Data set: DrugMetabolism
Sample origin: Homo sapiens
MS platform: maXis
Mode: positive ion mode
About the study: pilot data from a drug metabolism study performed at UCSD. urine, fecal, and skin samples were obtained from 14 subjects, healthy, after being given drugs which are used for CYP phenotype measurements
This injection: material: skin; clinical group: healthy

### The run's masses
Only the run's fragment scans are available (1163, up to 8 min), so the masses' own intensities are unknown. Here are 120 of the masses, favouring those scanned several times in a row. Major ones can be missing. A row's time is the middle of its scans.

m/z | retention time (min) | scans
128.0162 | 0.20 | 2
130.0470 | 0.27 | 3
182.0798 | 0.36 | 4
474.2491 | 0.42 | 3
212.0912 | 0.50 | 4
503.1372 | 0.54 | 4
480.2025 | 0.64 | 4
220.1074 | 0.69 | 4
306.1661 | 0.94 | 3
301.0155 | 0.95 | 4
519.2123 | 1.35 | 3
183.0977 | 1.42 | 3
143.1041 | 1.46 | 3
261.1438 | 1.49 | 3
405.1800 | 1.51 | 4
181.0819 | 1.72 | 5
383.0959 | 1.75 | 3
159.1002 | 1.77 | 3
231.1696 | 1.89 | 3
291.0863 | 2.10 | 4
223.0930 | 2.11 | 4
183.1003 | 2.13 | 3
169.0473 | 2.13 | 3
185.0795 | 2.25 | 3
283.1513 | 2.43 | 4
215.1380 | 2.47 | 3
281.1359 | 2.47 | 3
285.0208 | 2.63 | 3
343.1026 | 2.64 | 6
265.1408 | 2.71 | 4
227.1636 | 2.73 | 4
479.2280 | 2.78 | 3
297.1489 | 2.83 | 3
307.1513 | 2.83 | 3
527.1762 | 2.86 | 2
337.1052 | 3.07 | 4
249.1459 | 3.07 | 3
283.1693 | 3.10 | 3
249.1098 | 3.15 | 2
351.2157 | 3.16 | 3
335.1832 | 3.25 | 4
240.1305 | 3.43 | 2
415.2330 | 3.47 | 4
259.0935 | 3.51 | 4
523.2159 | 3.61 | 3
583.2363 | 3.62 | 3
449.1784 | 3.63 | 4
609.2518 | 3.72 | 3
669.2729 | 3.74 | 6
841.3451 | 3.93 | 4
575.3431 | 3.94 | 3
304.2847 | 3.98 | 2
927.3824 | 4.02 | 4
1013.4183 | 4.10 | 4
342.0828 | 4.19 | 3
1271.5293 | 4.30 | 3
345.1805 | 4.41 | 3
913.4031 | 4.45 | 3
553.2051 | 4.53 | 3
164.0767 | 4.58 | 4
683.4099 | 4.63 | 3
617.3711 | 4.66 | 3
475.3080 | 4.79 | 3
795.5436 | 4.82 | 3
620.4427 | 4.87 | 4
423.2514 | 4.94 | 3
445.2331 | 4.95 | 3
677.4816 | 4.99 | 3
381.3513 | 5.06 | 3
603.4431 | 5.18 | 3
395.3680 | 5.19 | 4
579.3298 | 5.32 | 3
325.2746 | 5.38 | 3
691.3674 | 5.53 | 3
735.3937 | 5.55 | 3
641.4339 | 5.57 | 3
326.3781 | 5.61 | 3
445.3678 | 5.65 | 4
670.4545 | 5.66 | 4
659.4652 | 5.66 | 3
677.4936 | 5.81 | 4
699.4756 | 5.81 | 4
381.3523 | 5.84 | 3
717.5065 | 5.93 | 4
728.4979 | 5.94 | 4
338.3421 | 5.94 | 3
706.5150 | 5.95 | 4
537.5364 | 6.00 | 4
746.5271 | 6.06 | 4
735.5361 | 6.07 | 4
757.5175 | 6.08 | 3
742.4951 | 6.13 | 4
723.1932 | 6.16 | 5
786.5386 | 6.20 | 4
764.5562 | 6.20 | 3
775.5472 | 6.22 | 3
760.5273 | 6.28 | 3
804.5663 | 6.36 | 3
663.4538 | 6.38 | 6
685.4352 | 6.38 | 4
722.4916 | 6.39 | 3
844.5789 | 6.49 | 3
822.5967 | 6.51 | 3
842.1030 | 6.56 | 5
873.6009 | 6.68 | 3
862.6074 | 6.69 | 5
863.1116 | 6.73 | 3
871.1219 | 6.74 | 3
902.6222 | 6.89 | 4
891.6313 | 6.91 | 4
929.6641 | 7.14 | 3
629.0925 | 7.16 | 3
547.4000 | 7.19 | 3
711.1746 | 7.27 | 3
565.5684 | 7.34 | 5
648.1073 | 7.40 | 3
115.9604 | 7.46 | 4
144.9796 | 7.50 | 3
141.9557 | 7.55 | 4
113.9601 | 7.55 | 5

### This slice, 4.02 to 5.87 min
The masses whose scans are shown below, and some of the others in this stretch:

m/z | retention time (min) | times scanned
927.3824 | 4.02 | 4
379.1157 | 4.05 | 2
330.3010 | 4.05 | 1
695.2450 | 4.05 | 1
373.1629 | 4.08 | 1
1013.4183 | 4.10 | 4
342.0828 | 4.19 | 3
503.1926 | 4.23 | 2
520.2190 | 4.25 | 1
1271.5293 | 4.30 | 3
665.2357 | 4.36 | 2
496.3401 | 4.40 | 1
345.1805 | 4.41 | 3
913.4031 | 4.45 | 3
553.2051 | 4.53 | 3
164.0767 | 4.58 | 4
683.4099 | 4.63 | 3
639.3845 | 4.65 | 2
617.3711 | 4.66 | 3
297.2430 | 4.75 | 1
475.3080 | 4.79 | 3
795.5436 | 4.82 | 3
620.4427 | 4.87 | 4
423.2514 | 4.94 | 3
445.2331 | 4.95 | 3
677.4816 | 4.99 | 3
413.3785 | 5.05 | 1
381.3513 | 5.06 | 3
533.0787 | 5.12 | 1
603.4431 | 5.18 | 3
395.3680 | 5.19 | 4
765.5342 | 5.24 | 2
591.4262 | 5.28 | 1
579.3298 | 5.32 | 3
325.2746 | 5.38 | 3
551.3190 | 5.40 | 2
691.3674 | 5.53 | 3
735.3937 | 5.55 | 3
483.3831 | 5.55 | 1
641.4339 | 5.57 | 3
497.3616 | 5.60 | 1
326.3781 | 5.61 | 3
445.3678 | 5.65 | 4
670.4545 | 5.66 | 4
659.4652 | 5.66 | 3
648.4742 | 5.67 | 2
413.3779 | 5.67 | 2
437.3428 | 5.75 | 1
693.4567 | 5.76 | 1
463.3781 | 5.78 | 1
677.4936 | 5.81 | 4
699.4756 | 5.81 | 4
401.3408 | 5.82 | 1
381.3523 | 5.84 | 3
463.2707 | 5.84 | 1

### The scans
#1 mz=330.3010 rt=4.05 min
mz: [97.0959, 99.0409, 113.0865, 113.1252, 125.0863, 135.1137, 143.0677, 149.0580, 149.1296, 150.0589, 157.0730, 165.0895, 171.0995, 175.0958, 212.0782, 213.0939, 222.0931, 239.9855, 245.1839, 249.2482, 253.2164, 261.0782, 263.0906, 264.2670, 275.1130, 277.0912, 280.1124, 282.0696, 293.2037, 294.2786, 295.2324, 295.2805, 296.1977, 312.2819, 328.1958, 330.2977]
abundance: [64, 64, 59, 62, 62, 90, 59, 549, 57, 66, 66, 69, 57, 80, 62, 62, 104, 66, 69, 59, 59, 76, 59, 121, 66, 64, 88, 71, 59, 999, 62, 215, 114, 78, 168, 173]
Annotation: Best ion formula, uncertain: C19H40NO3+.

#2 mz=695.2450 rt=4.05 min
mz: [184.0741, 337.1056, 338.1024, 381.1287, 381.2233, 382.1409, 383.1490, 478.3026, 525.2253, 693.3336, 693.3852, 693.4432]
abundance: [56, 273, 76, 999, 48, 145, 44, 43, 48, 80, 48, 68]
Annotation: Tentative formulas, best first: C28H43N2O18+, score 0.09.

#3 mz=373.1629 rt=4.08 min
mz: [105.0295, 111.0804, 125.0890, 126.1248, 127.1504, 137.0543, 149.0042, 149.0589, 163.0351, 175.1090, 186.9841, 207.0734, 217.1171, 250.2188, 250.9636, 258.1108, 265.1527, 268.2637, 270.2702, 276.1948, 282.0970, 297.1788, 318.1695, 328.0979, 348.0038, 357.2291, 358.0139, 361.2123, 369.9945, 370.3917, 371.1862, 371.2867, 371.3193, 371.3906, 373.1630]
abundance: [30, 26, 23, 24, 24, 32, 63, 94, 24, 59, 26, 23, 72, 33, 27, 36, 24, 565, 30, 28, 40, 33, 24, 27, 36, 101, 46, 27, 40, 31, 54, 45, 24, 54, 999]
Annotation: Best ion formula, uncertain: C21H25O6+. This ion alone may not settle the call.

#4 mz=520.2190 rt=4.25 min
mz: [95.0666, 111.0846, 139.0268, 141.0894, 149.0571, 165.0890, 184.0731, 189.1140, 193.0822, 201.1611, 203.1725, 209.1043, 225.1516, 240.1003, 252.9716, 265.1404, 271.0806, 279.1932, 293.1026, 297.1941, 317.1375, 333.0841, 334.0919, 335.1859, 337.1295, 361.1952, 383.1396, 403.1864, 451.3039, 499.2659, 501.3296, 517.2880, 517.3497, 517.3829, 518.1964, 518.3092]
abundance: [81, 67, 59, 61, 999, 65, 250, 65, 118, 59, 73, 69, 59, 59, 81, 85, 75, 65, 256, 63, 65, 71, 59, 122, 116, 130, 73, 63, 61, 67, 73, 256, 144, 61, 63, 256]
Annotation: Ion formula C26H34NO10+; adduct and structure open. This ion alone may not settle the call. Some main peaks are unassigned, so the spectrum may be mixed.

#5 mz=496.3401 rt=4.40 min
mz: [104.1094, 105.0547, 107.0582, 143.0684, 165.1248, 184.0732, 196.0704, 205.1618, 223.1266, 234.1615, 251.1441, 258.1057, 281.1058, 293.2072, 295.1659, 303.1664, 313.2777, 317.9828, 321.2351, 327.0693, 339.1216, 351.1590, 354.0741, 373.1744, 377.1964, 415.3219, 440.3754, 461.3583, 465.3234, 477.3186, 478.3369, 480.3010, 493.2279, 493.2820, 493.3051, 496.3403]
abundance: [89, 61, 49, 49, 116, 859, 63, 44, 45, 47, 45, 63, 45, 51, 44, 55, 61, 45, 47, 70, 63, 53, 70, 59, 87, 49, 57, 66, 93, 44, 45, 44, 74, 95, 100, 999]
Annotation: Ion formula C24H51NO7P+; adduct and structure open. Estimated probability 0.93.
Assigned peaks:
- 496.3403 C24H51NO7P+ (precursor)
- 295.1659 C13H28O5P+
- 251.1441 C18H19O+
- 196.0704 C6H15NO4P+
- 143.0684 C7H11O3+
- 105.0547 C4H9O3+

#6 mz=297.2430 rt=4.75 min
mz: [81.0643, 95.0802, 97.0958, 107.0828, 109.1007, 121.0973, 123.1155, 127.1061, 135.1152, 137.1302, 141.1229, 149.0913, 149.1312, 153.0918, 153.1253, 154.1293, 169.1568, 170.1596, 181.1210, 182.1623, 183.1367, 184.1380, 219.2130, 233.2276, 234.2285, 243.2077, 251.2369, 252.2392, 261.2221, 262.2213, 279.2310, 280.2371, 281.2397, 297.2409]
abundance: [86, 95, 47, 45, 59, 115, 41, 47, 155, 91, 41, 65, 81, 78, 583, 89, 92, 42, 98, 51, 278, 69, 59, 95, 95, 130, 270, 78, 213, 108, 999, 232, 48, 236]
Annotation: Ion formula C18H33O3+; adduct and structure open. Estimated probability 1.00.
Assigned peaks:
- 297.2409 C18H33O3+ (precursor)
- 279.2310 C18H31O2+
- 261.2221 C18H29O+
- 251.2369 C17H31O+
- 243.2077 C18H27+
- 233.2276 C17H29+
- 183.1367 C11H19O2+
- 181.1210 C11H17O2+
- 169.1568 C11H21O+
- 153.1253 C10H17O+
- 153.0918 C9H13O2+
- 149.1312 C11H17+
- 137.1302 C10H17+
- 135.1152 C10H15+
- 123.1155 C9H15+
- 109.1007 C8H13+

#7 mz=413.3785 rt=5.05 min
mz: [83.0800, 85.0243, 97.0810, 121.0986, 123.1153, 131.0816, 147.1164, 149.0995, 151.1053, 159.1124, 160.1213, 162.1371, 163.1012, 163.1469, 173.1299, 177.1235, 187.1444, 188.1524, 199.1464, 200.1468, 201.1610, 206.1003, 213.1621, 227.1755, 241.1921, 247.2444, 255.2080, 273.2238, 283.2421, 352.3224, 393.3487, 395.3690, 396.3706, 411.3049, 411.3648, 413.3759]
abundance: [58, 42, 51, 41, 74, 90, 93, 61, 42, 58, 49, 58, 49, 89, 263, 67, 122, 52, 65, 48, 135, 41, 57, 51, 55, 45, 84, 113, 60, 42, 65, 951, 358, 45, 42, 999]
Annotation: Ion formula C29H49O+; adduct and structure open. Estimated probability 0.97.
Assigned peaks:
- 413.3759 C29H49O+ (precursor)
- 395.3690 C29H47+
- 283.2421 C21H31+
- 255.2080 C19H27+
- 241.1921 C18H25+
- 213.1621 C16H21+
- 201.1610 C15H21+
- 199.1464 C15H19+
- 173.1299 C13H17+
- 163.1469 C12H19+
- 147.1164 C11H15+
- 123.1153 C9H15+

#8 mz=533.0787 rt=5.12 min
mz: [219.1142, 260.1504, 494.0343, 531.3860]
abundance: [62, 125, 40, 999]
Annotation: Ion C21H22BrN6O6+, likely [M+H]+ of C21H21BrN6O6; structure open. Some main peaks are unassigned, so the spectrum may be mixed.

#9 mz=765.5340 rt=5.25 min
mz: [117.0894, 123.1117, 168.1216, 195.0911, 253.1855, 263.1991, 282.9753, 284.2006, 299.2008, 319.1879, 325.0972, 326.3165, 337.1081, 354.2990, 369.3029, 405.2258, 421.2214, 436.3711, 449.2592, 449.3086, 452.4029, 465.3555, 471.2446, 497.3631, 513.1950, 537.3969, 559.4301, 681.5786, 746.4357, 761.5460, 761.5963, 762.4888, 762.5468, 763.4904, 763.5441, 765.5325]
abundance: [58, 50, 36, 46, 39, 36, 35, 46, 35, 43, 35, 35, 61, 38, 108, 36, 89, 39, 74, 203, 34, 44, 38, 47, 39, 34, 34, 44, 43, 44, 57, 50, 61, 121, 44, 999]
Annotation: Best ion formula, uncertain: C38H78NaO13+. This ion alone may not settle the call.

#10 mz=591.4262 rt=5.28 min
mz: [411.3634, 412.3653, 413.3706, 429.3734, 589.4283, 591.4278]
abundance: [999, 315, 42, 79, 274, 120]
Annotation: Ion C35H59O7+, likely [M+H]+ of C35H58O7; structure open. Estimated probability 0.95.
Assigned peaks:
- 591.4278 C35H59O7+ (precursor)
- 429.3734 C29H49O2+
- 411.3634 C29H47O+
Possible structures for C35H58O7 [M+H]+ (probability):
- CCC(CCC(C)C1CCC2C3C(=O)C=C4CC(OC5OC(CO)C(O)C(O)C5O)CCC4(C)C3CCC12C)C(C)C (0.47)
- something else (0.53)

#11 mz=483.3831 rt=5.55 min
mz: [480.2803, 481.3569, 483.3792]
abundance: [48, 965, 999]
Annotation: Best ion formula, uncertain: C30H52NaO3+. A better scan would help confirm this.

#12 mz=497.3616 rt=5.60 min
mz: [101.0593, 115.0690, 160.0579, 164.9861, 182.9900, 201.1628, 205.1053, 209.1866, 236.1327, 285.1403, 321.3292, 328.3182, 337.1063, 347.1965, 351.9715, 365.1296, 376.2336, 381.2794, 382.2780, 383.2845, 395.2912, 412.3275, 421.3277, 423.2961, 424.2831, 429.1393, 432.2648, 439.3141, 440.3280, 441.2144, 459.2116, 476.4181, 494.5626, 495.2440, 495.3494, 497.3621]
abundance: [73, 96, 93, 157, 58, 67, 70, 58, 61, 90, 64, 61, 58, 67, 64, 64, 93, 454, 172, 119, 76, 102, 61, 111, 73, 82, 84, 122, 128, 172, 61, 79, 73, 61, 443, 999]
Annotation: Neutral losses: C6H8O6 to 321.3292.

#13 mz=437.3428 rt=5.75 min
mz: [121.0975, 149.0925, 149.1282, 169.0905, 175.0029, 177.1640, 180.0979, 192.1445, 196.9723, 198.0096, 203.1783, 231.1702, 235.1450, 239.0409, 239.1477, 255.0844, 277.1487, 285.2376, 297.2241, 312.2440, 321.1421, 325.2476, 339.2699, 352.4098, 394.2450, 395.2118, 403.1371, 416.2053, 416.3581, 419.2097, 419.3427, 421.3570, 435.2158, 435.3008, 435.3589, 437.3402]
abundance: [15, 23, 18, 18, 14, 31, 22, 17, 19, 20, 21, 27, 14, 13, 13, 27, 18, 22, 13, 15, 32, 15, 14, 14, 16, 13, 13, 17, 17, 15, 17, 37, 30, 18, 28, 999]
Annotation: Best ion formula, uncertain: C30H45O2+. A better scan would help confirm this.

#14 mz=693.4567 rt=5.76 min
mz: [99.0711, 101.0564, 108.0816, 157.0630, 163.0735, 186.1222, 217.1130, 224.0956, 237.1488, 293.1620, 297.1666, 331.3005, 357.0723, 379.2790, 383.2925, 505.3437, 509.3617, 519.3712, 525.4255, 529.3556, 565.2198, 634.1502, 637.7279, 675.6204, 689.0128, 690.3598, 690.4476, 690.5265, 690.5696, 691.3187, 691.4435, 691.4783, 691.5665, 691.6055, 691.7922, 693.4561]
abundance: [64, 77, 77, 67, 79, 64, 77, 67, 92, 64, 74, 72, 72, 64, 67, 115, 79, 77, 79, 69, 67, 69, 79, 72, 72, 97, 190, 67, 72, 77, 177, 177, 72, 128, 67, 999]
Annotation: Ion formula C37H66NaO10+; adduct and structure open. This ion alone may not settle the call.

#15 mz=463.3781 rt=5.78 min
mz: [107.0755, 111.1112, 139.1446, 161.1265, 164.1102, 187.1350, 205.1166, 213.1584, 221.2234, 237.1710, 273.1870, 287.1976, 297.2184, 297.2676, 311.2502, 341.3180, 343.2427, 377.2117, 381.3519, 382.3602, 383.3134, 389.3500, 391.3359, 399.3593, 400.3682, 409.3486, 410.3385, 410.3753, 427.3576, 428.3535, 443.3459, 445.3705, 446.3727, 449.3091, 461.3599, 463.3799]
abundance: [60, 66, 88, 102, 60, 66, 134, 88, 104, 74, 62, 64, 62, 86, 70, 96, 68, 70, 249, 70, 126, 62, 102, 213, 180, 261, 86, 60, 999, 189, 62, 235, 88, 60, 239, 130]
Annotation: Best ion formula, uncertain: C29H51O4+. Estimated probability 0.88.
Assigned peaks:
- 463.3799 C29H51O4+ (precursor)
- 427.3576 C29H47O2+
- 409.3486 C29H45O+
- 399.3593 C28H47O+
- 391.3359 C29H43+
- 383.3134 C23H43O4+
- 381.3519 C28H45+
- 341.3180 C25H41+
- 221.2234 C16H29+

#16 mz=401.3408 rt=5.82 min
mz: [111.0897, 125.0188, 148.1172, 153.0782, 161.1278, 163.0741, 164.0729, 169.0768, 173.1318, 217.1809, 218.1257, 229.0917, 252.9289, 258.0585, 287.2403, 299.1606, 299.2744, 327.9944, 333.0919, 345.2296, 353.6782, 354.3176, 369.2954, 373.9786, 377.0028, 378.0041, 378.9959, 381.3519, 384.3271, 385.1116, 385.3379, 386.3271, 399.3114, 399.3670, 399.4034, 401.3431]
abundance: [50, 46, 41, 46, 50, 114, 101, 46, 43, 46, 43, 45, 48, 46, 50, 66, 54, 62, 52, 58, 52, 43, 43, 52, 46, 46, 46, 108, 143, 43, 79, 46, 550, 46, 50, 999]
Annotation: Best ion formula, uncertain: C27H45O2+. A better scan would help confirm this.

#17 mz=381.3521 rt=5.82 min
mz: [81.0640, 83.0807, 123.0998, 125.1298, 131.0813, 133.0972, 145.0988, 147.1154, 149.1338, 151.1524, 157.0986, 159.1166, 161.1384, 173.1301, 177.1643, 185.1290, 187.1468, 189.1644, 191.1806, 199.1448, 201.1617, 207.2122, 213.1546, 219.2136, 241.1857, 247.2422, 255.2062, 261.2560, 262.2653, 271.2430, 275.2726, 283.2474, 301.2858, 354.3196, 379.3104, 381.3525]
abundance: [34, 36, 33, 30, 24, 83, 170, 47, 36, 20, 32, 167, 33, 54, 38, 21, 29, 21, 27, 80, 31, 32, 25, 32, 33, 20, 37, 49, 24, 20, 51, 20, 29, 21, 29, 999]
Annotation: Best ion formula, uncertain: C28H45+. A better scan would help confirm this.

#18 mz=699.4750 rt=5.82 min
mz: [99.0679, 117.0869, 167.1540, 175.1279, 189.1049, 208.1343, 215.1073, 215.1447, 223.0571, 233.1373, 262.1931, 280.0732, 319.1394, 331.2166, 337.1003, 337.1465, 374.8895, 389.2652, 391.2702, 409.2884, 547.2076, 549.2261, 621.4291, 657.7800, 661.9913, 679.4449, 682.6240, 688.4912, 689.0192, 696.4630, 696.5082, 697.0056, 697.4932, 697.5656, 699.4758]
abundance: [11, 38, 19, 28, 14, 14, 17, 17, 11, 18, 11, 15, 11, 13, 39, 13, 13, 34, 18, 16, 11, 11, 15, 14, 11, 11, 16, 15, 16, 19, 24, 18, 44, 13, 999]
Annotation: Neutral losses: C6H6 to 621.4291. Small ions: 167.1540 C10H19N2+.

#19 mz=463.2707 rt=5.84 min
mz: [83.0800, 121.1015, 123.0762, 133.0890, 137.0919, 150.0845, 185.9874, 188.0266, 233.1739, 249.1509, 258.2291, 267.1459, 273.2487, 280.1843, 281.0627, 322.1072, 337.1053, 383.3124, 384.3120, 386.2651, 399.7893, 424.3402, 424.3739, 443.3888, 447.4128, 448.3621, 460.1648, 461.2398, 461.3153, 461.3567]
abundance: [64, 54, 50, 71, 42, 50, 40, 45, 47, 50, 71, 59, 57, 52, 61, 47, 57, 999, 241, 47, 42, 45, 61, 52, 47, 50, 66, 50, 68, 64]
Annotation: Best ion formula, uncertain: C21H44NaO7S+. Estimated probability 0.58.
Assigned peaks:
- 383.3124 C21H44NaO4+
- 281.0627 C8H18NaO7S+
- 249.1509 C12H25O3S+
- 233.1739 C12H25O4+
- 137.0919 C7H14NaO+
- 123.0762 C6H12NaO+
- 121.1015 C9H13+
Possible structures for C21H44O7S [M+Na]+ (probability):
- 2-[2-(2-pentadecoxyethoxy)ethoxy]ethyl hydrogen sulfate, CCCCCCCCCCCCCCCOCCOCCOCCOS(=O)(=O)O (0.39)
- something else (0.61)

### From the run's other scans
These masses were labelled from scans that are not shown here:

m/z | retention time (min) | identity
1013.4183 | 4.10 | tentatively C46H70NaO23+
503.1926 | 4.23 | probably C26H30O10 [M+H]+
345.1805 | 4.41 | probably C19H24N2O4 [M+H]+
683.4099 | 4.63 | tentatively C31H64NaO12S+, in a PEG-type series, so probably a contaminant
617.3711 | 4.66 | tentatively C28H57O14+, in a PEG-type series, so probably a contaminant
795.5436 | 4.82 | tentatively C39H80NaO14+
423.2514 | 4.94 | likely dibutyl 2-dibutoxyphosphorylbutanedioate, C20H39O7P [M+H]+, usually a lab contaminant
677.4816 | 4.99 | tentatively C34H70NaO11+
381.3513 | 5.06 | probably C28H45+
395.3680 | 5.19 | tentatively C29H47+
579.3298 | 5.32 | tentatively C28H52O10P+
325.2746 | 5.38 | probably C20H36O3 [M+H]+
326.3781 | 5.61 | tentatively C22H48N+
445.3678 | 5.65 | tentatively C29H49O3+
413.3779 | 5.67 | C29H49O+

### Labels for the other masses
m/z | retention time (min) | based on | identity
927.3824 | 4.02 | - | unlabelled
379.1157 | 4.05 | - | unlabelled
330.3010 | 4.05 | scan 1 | tentatively C19H40NO3+
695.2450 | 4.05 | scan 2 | unlabelled
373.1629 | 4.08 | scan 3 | tentatively C21H25O6+
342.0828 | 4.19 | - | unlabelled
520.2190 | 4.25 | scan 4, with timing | probably [M+NH4]+ of the molecule that gives 503.1926 (C26H30O10)
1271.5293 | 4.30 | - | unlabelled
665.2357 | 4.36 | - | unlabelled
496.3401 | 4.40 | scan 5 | C24H51NO7P+
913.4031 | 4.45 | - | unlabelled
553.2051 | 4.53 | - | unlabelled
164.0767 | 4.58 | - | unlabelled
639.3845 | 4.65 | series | probably a PEG-type polymer or detergent, one of a series with steps of C2H4O
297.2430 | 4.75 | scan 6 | C18H33O3+
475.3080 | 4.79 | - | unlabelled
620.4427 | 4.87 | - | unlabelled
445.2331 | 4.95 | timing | probably [M+Na]+ of the molecule that gives 423.2514 (likely dibutyl 2-dibutoxyphosphorylbutanedioate), usually a lab contaminant
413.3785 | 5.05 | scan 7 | C29H49O+
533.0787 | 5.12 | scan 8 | probably C21H21BrN6O6 [M+H]+ (the spectrum may be mixed)
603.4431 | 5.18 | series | probably a PEG-type polymer or detergent, one of a series with steps of C2H4O
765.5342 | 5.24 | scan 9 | tentatively C38H78NaO13+
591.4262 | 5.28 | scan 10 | probably C35H58O7 [M+H]+
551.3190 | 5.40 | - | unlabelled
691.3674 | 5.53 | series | probably a PEG-type polymer or detergent, one of a series with steps of C2H4O
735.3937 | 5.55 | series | probably a PEG-type polymer or detergent, one of a series with steps of C2H4O
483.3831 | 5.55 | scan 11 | tentatively C30H52NaO3+
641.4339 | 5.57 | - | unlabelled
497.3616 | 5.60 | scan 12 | unlabelled
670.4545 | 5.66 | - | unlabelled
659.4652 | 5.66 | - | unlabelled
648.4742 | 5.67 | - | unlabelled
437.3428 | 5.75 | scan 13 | tentatively C30H45O2+
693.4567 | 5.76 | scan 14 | probably C37H66NaO10+
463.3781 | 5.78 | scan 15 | tentatively C29H51O4+
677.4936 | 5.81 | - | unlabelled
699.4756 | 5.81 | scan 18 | unlabelled
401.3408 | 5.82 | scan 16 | tentatively C27H45O2+
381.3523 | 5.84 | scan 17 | tentatively C28H45+
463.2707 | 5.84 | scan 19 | tentatively C21H44NaO7S+

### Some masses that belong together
- At 4.23 min, 2 masses probably come from one molecule, C26H30O10: 503.1926 [M+H]+ and 520.2190 [M+NH4]+.
- At 4.94 min, 2 masses probably come from one molecule, likely dibutyl 2-dibutoxyphosphorylbutanedioate (C20H39O7P), usually a lab contaminant: 423.2514 [M+H]+ and 445.2331 [M+Na]+.